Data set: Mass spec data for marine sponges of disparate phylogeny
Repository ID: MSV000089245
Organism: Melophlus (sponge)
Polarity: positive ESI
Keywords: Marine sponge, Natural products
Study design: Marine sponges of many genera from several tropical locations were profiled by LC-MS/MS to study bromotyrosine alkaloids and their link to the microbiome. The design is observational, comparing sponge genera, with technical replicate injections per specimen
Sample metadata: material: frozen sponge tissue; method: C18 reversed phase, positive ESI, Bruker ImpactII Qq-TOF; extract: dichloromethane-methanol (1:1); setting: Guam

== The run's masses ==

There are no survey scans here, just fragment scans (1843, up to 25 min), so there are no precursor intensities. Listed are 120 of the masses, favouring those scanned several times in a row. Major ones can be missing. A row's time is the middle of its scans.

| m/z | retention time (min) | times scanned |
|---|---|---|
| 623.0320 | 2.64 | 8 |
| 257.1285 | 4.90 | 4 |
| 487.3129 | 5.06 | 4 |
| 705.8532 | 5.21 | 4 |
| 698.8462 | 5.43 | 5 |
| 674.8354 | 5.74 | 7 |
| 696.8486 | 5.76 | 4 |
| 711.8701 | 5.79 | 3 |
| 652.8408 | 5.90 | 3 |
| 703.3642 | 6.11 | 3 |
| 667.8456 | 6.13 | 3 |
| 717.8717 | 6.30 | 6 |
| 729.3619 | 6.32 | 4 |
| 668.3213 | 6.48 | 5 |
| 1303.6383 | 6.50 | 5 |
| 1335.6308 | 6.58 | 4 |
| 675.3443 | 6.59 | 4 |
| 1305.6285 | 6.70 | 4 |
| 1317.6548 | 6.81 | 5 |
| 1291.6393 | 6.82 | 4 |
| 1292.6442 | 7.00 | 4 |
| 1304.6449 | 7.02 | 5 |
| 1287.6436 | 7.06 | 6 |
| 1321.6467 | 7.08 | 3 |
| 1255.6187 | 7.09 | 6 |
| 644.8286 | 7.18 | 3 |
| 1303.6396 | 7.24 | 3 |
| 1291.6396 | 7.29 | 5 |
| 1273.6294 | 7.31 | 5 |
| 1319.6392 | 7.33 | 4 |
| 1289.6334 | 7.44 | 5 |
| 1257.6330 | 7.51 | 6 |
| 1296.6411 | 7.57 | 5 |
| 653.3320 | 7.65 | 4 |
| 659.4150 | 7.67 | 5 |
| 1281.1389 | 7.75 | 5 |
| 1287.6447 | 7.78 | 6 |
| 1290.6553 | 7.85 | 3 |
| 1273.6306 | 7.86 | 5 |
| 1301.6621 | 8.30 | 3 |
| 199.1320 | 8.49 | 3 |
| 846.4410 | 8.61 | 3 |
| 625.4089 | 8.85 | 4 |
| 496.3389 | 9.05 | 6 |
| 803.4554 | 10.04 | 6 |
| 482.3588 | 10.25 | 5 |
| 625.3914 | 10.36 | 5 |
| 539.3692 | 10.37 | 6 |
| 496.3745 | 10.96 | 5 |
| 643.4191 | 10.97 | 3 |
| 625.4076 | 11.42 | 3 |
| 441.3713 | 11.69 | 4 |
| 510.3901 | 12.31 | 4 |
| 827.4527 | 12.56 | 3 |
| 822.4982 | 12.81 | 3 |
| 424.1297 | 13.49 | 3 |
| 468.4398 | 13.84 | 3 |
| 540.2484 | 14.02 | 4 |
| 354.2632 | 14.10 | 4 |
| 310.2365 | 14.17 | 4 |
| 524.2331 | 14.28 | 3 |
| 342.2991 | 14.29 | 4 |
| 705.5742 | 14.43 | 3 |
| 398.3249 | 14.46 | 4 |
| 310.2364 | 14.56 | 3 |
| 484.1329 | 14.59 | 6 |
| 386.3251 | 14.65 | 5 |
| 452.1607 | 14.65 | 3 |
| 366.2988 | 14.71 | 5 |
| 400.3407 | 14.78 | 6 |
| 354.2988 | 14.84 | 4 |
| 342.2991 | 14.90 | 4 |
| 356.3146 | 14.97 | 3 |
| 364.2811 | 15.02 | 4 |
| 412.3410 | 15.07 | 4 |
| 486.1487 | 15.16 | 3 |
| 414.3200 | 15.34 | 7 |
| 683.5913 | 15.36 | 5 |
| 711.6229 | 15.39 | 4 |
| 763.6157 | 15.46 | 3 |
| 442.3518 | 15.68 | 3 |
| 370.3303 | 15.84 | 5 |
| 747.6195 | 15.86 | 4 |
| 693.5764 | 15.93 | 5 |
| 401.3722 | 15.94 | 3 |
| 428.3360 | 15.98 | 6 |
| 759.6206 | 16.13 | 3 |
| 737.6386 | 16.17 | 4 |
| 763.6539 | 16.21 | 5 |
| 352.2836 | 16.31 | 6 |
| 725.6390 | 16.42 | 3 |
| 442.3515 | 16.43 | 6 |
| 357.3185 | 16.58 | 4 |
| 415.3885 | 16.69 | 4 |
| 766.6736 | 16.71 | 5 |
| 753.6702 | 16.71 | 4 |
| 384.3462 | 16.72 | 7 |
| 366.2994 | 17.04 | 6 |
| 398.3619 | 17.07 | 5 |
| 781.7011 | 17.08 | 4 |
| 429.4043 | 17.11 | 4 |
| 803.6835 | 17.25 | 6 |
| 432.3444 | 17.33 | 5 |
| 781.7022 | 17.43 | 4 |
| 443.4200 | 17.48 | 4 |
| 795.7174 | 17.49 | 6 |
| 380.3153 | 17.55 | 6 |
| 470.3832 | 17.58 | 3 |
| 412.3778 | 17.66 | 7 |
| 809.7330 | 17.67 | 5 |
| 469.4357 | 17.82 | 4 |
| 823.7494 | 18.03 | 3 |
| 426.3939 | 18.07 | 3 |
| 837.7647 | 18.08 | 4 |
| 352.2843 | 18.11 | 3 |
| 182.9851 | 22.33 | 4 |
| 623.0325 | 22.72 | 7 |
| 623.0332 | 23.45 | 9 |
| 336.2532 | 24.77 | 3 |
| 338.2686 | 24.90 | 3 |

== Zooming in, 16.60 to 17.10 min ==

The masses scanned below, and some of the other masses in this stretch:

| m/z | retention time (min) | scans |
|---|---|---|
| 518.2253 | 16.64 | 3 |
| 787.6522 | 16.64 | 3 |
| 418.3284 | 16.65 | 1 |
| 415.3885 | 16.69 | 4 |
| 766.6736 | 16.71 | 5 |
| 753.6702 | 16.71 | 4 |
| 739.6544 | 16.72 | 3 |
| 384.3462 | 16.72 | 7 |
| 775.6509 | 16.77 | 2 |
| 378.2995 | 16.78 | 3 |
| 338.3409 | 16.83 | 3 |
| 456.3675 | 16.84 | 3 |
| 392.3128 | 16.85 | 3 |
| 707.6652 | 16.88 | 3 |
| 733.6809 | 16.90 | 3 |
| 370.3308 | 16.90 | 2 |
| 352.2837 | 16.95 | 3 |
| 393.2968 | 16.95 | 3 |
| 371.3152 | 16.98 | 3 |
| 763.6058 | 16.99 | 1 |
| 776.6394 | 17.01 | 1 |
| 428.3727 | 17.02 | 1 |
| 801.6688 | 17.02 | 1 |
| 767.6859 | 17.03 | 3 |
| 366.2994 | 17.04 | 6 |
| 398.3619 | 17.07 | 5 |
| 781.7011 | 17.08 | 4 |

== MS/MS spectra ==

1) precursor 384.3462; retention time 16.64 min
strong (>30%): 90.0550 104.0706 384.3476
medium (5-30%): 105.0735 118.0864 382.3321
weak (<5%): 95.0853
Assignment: Ion formula C23H46NO3+; adduct and structure open. Confidence 1.00.
Fragment ions:
90.0550 = C3H8NO2+
104.0706 = C4H10NO2+
118.0864 = C5H12NO2+
384.3476 = precursor

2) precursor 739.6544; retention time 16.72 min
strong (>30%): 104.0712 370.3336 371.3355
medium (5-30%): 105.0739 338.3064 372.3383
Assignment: Tentative composition C44H87N2O6+. Another ion of the same compound would help confirm this. Confidence 0.81.
Fragment ions:
104.0712 = C4H10NO2+
370.3336 = C25H42N2+•

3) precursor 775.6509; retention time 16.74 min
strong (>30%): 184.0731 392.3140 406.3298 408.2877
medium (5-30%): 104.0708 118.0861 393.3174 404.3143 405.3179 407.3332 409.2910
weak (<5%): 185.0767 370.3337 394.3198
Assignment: Low-mass fragments fit 118.0861 C5H12NO2+, 104.0708 C4H10NO2+. Formula: undetermined. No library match.

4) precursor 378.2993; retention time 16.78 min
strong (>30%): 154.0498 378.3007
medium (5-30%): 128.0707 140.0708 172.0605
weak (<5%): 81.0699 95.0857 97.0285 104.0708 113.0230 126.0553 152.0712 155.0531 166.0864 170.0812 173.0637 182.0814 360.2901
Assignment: Ion formula C23H40NO3+; adduct and structure open. Confidence 0.99.
Fragment ions:
97.0285 = C5H5O2+
104.0708 = C4H10NO2+
113.0230 = C5H5O3+
126.0553 = C6H8NO2+
128.0707 = C6H10NO2+
140.0708 = C7H10NO2+
154.0498 = C7H8NO3+
166.0864 = C9H12NO2+
170.0812 = C8H12NO3+
182.0814 = C9H12NO3+
360.2901 = C23H38NO2+ (loss of H2O)
378.3007 = precursor

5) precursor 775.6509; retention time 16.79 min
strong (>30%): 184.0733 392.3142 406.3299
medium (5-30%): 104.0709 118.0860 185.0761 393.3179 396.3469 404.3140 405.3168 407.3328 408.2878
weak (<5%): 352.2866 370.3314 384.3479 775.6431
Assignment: Low-mass fragments fit 118.0860 C5H12NO2+, 104.0709 C4H10NO2+. Formula: undetermined. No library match.

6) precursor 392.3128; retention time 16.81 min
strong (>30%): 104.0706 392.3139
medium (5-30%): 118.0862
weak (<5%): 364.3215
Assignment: Ion C22H43NNaO3+, likely [M+Na]+ of C22H43NO3; structure open. Another ion of the same compound would help confirm this. Confidence 0.87.
Fragment ions:
104.0706 = C4H10NO2+
118.0862 = C5H12NO2+
392.3139 = precursor

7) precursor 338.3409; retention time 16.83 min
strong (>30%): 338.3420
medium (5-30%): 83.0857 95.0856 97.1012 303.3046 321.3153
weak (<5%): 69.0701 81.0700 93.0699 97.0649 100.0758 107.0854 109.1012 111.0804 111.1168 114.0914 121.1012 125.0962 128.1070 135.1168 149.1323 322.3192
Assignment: Ion C22H44NO+, likely [M+H]+ of C22H43NO; structure open. Confidence 0.98.
Fragment ions:
69.0701 = C5H9+
81.0700 = C6H9+
83.0857 = C6H11+
93.0699 = C7H9+
95.0856 = C7H11+
97.0649 = C6H9O+
97.1012 = C7H13+
100.0758 = C5H10NO+
107.0854 = C8H11+
109.1012 = C8H13+
111.0804 = C7H11O+
111.1168 = C8H15+
114.0914 = C6H12NO+
121.1012 = C9H13+
125.0962 = C8H13O+
128.1070 = C7H14NO+
135.1168 = C10H15+
149.1323 = C11H17+
303.3046 = C22H39+ (loss of H2O + NH3)
321.3153 = C22H41O+ (loss of NH3)
338.3420 = precursor

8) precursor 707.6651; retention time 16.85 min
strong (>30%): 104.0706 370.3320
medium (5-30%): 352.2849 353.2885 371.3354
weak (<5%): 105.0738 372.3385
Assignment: Low-mass fragments fit 104.0706 C4H10NO2+. Formula candidates: C44H87N2O4+ 0.22. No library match.

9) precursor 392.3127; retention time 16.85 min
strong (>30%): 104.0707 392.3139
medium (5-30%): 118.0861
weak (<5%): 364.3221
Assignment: Ion C22H43NNaO3+, likely [M+Na]+ of C22H43NO3; structure open. Another ion of the same compound would help confirm this. Confidence 0.87.
Fragment ions:
104.0707 = C4H10NO2+
118.0861 = C5H12NO2+
392.3139 = precursor

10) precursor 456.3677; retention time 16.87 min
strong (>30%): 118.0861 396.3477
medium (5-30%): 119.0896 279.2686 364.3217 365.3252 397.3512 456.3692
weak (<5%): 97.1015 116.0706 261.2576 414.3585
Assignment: Ion formula C26H50NO5+; adduct and structure open. Confidence 0.94.
Fragment ions:
116.0706 = C5H10NO2+
118.0861 = C5H12NO2+
261.2576 = C19H33+
279.2686 = C19H35O+
364.3217 = C23H42NO2+ (loss of C3H8O3)
396.3477 = C24H46NO3+ (loss of C2H4O2)
414.3585 = C24H48NO4+ (loss of C2H2O)
456.3692 = precursor

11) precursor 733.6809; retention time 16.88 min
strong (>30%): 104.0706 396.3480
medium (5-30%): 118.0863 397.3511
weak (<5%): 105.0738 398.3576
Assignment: Low-mass fragments fit 118.0863 C5H12NO2+, 104.0706 C4H10NO2+. Formula candidates: C46H89N2O4+ 0.41. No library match.

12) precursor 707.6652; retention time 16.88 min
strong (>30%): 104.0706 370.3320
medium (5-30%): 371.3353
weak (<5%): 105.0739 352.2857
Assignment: Low-mass fragments fit 104.0706 C4H10NO2+. Formula candidates: C44H87N2O4+ 0.28. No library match.

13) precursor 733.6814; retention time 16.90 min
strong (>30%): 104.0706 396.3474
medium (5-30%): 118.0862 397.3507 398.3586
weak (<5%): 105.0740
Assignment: Low-mass fragments fit 118.0862 C5H12NO2+, 104.0706 C4H10NO2+. Formula candidates: C46H89N2O4+ 0.25. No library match.

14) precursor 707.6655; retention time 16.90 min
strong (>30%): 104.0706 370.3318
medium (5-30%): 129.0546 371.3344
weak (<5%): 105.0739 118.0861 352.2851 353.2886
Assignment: Low-mass fragments fit 129.0546 C6H9O3+, 104.0706 C4H10NO2+. Formula candidates: C44H87N2O4+ 0.21. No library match.

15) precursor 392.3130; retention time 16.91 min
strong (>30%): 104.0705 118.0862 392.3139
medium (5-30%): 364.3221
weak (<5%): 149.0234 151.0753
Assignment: Ion C22H43NNaO3+, likely [M+Na]+ of C22H43NO3; structure open. Another ion of the same compound would help confirm this. Confidence 0.87.
Fragment ions:
104.0705 = C4H10NO2+
118.0862 = C5H12NO2+
151.0753 = C9H11O2+
392.3139 = precursor

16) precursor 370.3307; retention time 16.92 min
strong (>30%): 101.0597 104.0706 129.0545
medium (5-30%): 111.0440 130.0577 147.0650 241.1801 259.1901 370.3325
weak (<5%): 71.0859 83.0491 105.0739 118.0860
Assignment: Comes out with scan 6, and the two masses fit one molecule, C22H43NO3, as [M+Na]+ there and [M+H]+ here. That would make the ion C22H44NO3+.
Fragment ions:
83.0491 = C5H7O+
101.0597 = C5H9O2+
104.0706 = C4H10NO2+
111.0440 = C6H7O2+
129.0545 = C6H9O3+
241.1801 = C14H25O3+
370.3325 = precursor

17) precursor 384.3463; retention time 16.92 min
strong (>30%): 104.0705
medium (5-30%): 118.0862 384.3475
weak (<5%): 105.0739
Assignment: Likely N-Stearoyl valine, CCCCCCCCCCCCCCCCCC(=O)NC(C(=O)O)C(C)C or a close isomer (C23H45NO3, [M+H]+). Confidence 0.76.
Fragment ions:
104.0705 = C4H10NO2+
118.0862 = C5H12NO2+
384.3475 = precursor

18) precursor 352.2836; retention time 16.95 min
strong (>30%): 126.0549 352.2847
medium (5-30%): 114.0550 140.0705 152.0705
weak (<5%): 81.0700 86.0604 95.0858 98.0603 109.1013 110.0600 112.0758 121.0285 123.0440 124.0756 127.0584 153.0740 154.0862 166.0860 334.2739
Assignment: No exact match. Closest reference: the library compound, CCCCCCCCCCCCCC(=O)c1c(O)c(C)n(C)c1O ([M+H]+ 338.2690), shifted by +14.0157 (+CH2). That gives C21H37NO3 ([M+H]+). Most simply one more CH2 (methylated form or homolog), position undetermined.
Fragment ions:
81.0700 = C6H9+
86.0604 = C4H8NO+
95.0858 = C7H11+
98.0603 = C5H8NO+
109.1013 = C8H13+
110.0600 = C6H8NO+
112.0758 = C6H10NO+
114.0550 = C5H8NO2+
121.0285 = C7H5O2+
123.0440 = C7H7O2+
124.0756 = C7H10NO+
126.0549 = C6H8NO2+
140.0705 = C7H10NO2+
152.0705 = C8H10NO2+
154.0862 = C8H12NO2+
166.0860 = C9H12NO2+
334.2739 = C21H36NO2+ (loss of H2O)
352.2847 = precursor

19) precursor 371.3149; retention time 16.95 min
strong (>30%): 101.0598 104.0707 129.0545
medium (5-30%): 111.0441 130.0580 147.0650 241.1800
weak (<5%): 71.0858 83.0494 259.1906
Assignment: Tentatively Di(2-ethylhexyl) adipate, CCCCC(CC)COC(=O)CCCCC(=O)OCC(CC)CCCC (C22H42O4, [M+H]+). Confidence 0.70.
Fragment ions:
83.0494 = C5H7O+
101.0598 = C5H9O2+
111.0441 = C6H7O2+
129.0545 = C6H9O3+
147.0650 = C6H11O4+
241.1800 = C14H25O3+
259.1906 = C14H27O4+
Chance of each structure for C22H42O4 [M+H]+:
Di(2-ethylhexyl) adipate, CCCCC(CC)COC(=O)CCCCC(=O)OCC(CC)CCCC 0.70
bis(2,2,4-trimethylpentyl) hexanedioate, CC(C)CC(C)(C)COC(=O)CCCCC(=O)OCC(C)(C)CC(C)C 0.05
Dioctyl adipate, CCCCCCCCOC(=O)CCCCC(=O)OCCCCCCCC 0.04
not listed 0.21

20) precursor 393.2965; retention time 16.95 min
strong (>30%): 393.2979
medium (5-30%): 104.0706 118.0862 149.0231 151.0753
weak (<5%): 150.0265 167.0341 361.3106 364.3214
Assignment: Elutes with scan 19, and the two masses fit one molecule, C22H42O4, as [M+H]+ there and [M+Na]+ here. So this ion is probably C22H42NaO4+.

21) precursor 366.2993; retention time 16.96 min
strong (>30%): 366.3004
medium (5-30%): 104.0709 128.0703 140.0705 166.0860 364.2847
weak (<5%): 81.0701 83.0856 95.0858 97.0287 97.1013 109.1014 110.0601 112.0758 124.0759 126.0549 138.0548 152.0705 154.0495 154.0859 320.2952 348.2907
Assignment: [M+H]+ of C22H39NO3; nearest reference C(CCC)CCCCCCCCCCCC(=O)c1c(O)c(C)n(C)c1O, or a close isomer. The spectrum does not place double bonds or branches.
Fragment ions:
81.0701 = C6H9+
83.0856 = C6H11+
95.0858 = C7H11+
97.0287 = C5H5O2+
97.1013 = C7H13+
109.1014 = C8H13+
110.0601 = C6H8NO+
112.0758 = C6H10NO+
124.0759 = C7H10NO+
126.0549 = C6H8NO2+
128.0703 = C6H10NO2+
138.0548 = C7H8NO2+
140.0705 = C7H10NO2+
152.0705 = C8H10NO2+
154.0859 = C8H12NO2+
166.0860 = C9H12NO2+
320.2952 = C21H38NO+ (loss of CH2O2)
366.3004 = precursor

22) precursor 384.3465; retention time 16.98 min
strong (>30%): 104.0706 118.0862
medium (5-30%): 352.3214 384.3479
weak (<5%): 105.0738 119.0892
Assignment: Ion formula C23H46NO3+; adduct and structure open. Confidence 1.00.
Fragment ions:
104.0706 = C4H10NO2+
118.0862 = C5H12NO2+
352.3214 = C22H42NO2+ (loss of CH4O)
384.3479 = precursor

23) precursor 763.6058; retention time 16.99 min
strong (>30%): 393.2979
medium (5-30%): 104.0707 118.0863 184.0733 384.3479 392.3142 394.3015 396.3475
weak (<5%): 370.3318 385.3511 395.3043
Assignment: Appears at about the same time as scan 19, and the two masses fit one molecule, C22H42O4, as [M+H]+ there and [2M+Na]+ here. So this ion is probably C44H84NaO8+.

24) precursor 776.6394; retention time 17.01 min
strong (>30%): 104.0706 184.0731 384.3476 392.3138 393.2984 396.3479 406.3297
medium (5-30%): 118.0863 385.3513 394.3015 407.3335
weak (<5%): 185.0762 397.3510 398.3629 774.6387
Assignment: Low-mass fragments fit 118.0863 C5H12NO2+, 104.0706 C4H10NO2+. Formula: undetermined. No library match.

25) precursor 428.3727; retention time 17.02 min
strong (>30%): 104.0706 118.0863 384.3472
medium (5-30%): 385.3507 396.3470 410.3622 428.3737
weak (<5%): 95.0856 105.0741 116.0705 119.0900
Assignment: Ion formula C25H50NO4+; adduct and structure open. Confidence 1.00.
Fragment ions:
104.0706 = C4H10NO2+
118.0863 = C5H12NO2+
384.3472 = C23H46NO3+ (loss of C2H4O)
396.3470 = C24H46NO3+ (loss of CH4O)
410.3622 = C25H48NO3+ (loss of H2O)
428.3737 = precursor

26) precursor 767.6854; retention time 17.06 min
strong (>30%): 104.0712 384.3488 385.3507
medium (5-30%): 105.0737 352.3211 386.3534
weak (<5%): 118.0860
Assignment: [2M+H]+ of C23H45NO3; a weak lead is N-Stearoyl valine, CCCCCCCCCCCCCCCCCC(=O)NC(C(=O)O)C(C)C or something close to it. Another ion of the same compound would help confirm this. Confidence 0.57.
Fragment ions:
104.0712 = C4H10NO2+
352.3211 = C22H42NO2+
384.3488 = C26H44N2+•

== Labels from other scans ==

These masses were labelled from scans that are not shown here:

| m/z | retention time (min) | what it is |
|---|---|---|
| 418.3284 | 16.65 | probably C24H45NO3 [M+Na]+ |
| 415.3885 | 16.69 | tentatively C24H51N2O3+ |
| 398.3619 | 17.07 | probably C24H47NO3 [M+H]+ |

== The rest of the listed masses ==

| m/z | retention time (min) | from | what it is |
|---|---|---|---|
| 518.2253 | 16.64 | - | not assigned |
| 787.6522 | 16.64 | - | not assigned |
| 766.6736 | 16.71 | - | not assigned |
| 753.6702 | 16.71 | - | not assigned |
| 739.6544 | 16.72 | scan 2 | tentatively C44H87N2O6+ |
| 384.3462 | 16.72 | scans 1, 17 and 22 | likely N-Stearoyl valine or an isomer, C23H45NO3 [M+H]+ |
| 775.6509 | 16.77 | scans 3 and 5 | not assigned |
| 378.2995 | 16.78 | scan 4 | C23H40NO3+ |
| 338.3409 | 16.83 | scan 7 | probably C22H43NO [M+H]+ |
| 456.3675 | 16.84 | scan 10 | C26H50NO5+ |
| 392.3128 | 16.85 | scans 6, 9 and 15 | probably C22H43NO3 [M+Na]+ |
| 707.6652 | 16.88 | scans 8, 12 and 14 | not assigned |
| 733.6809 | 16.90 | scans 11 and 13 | not assigned |
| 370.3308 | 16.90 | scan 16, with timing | probably [M+H]+ of the molecule that gives 392.3128 (C22H43NO3) |
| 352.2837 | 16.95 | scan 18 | probably C21H37NO3 [M+H]+ |
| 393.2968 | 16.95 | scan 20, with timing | probably [M+Na]+ of the molecule that gives 371.3152 (tentatively Di(2-ethylhexyl) adipate), usually a lab contaminant |
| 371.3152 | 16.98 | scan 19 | tentatively Di(2-ethylhexyl) adipate, C22H42O4 [M+H]+, usually a lab contaminant |
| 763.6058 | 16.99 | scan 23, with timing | probably [2M+Na]+ of the molecule that gives 371.3152 (tentatively Di(2-ethylhexyl) adipate), usually a lab contaminant |
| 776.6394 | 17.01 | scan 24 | not assigned |
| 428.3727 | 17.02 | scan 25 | C25H50NO4+ |
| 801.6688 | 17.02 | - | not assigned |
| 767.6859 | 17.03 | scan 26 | tentatively N-Stearoyl valine or an isomer, C23H45NO3 [2M+H]+ |
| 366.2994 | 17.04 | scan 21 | tentatively CCCCCCCCCCCCCCCC(=O)c1c(O)c(C)n(C)c1O or an isomer, C22H39NO3 [M+H]+ |
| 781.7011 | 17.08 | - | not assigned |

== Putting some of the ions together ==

- At 16.85 min, 2 masses probably come from one molecule, C22H43NO3: 392.3128 [M+Na]+ and 370.3308 [M+H]+.
- At 16.98 min, 3 masses probably come from one molecule, tentatively Di(2-ethylhexyl) adipate (C22H42O4), usually a lab contaminant: 371.3152 [M+H]+, 393.2968 [M+Na]+ and 763.6058 [2M+Na]+.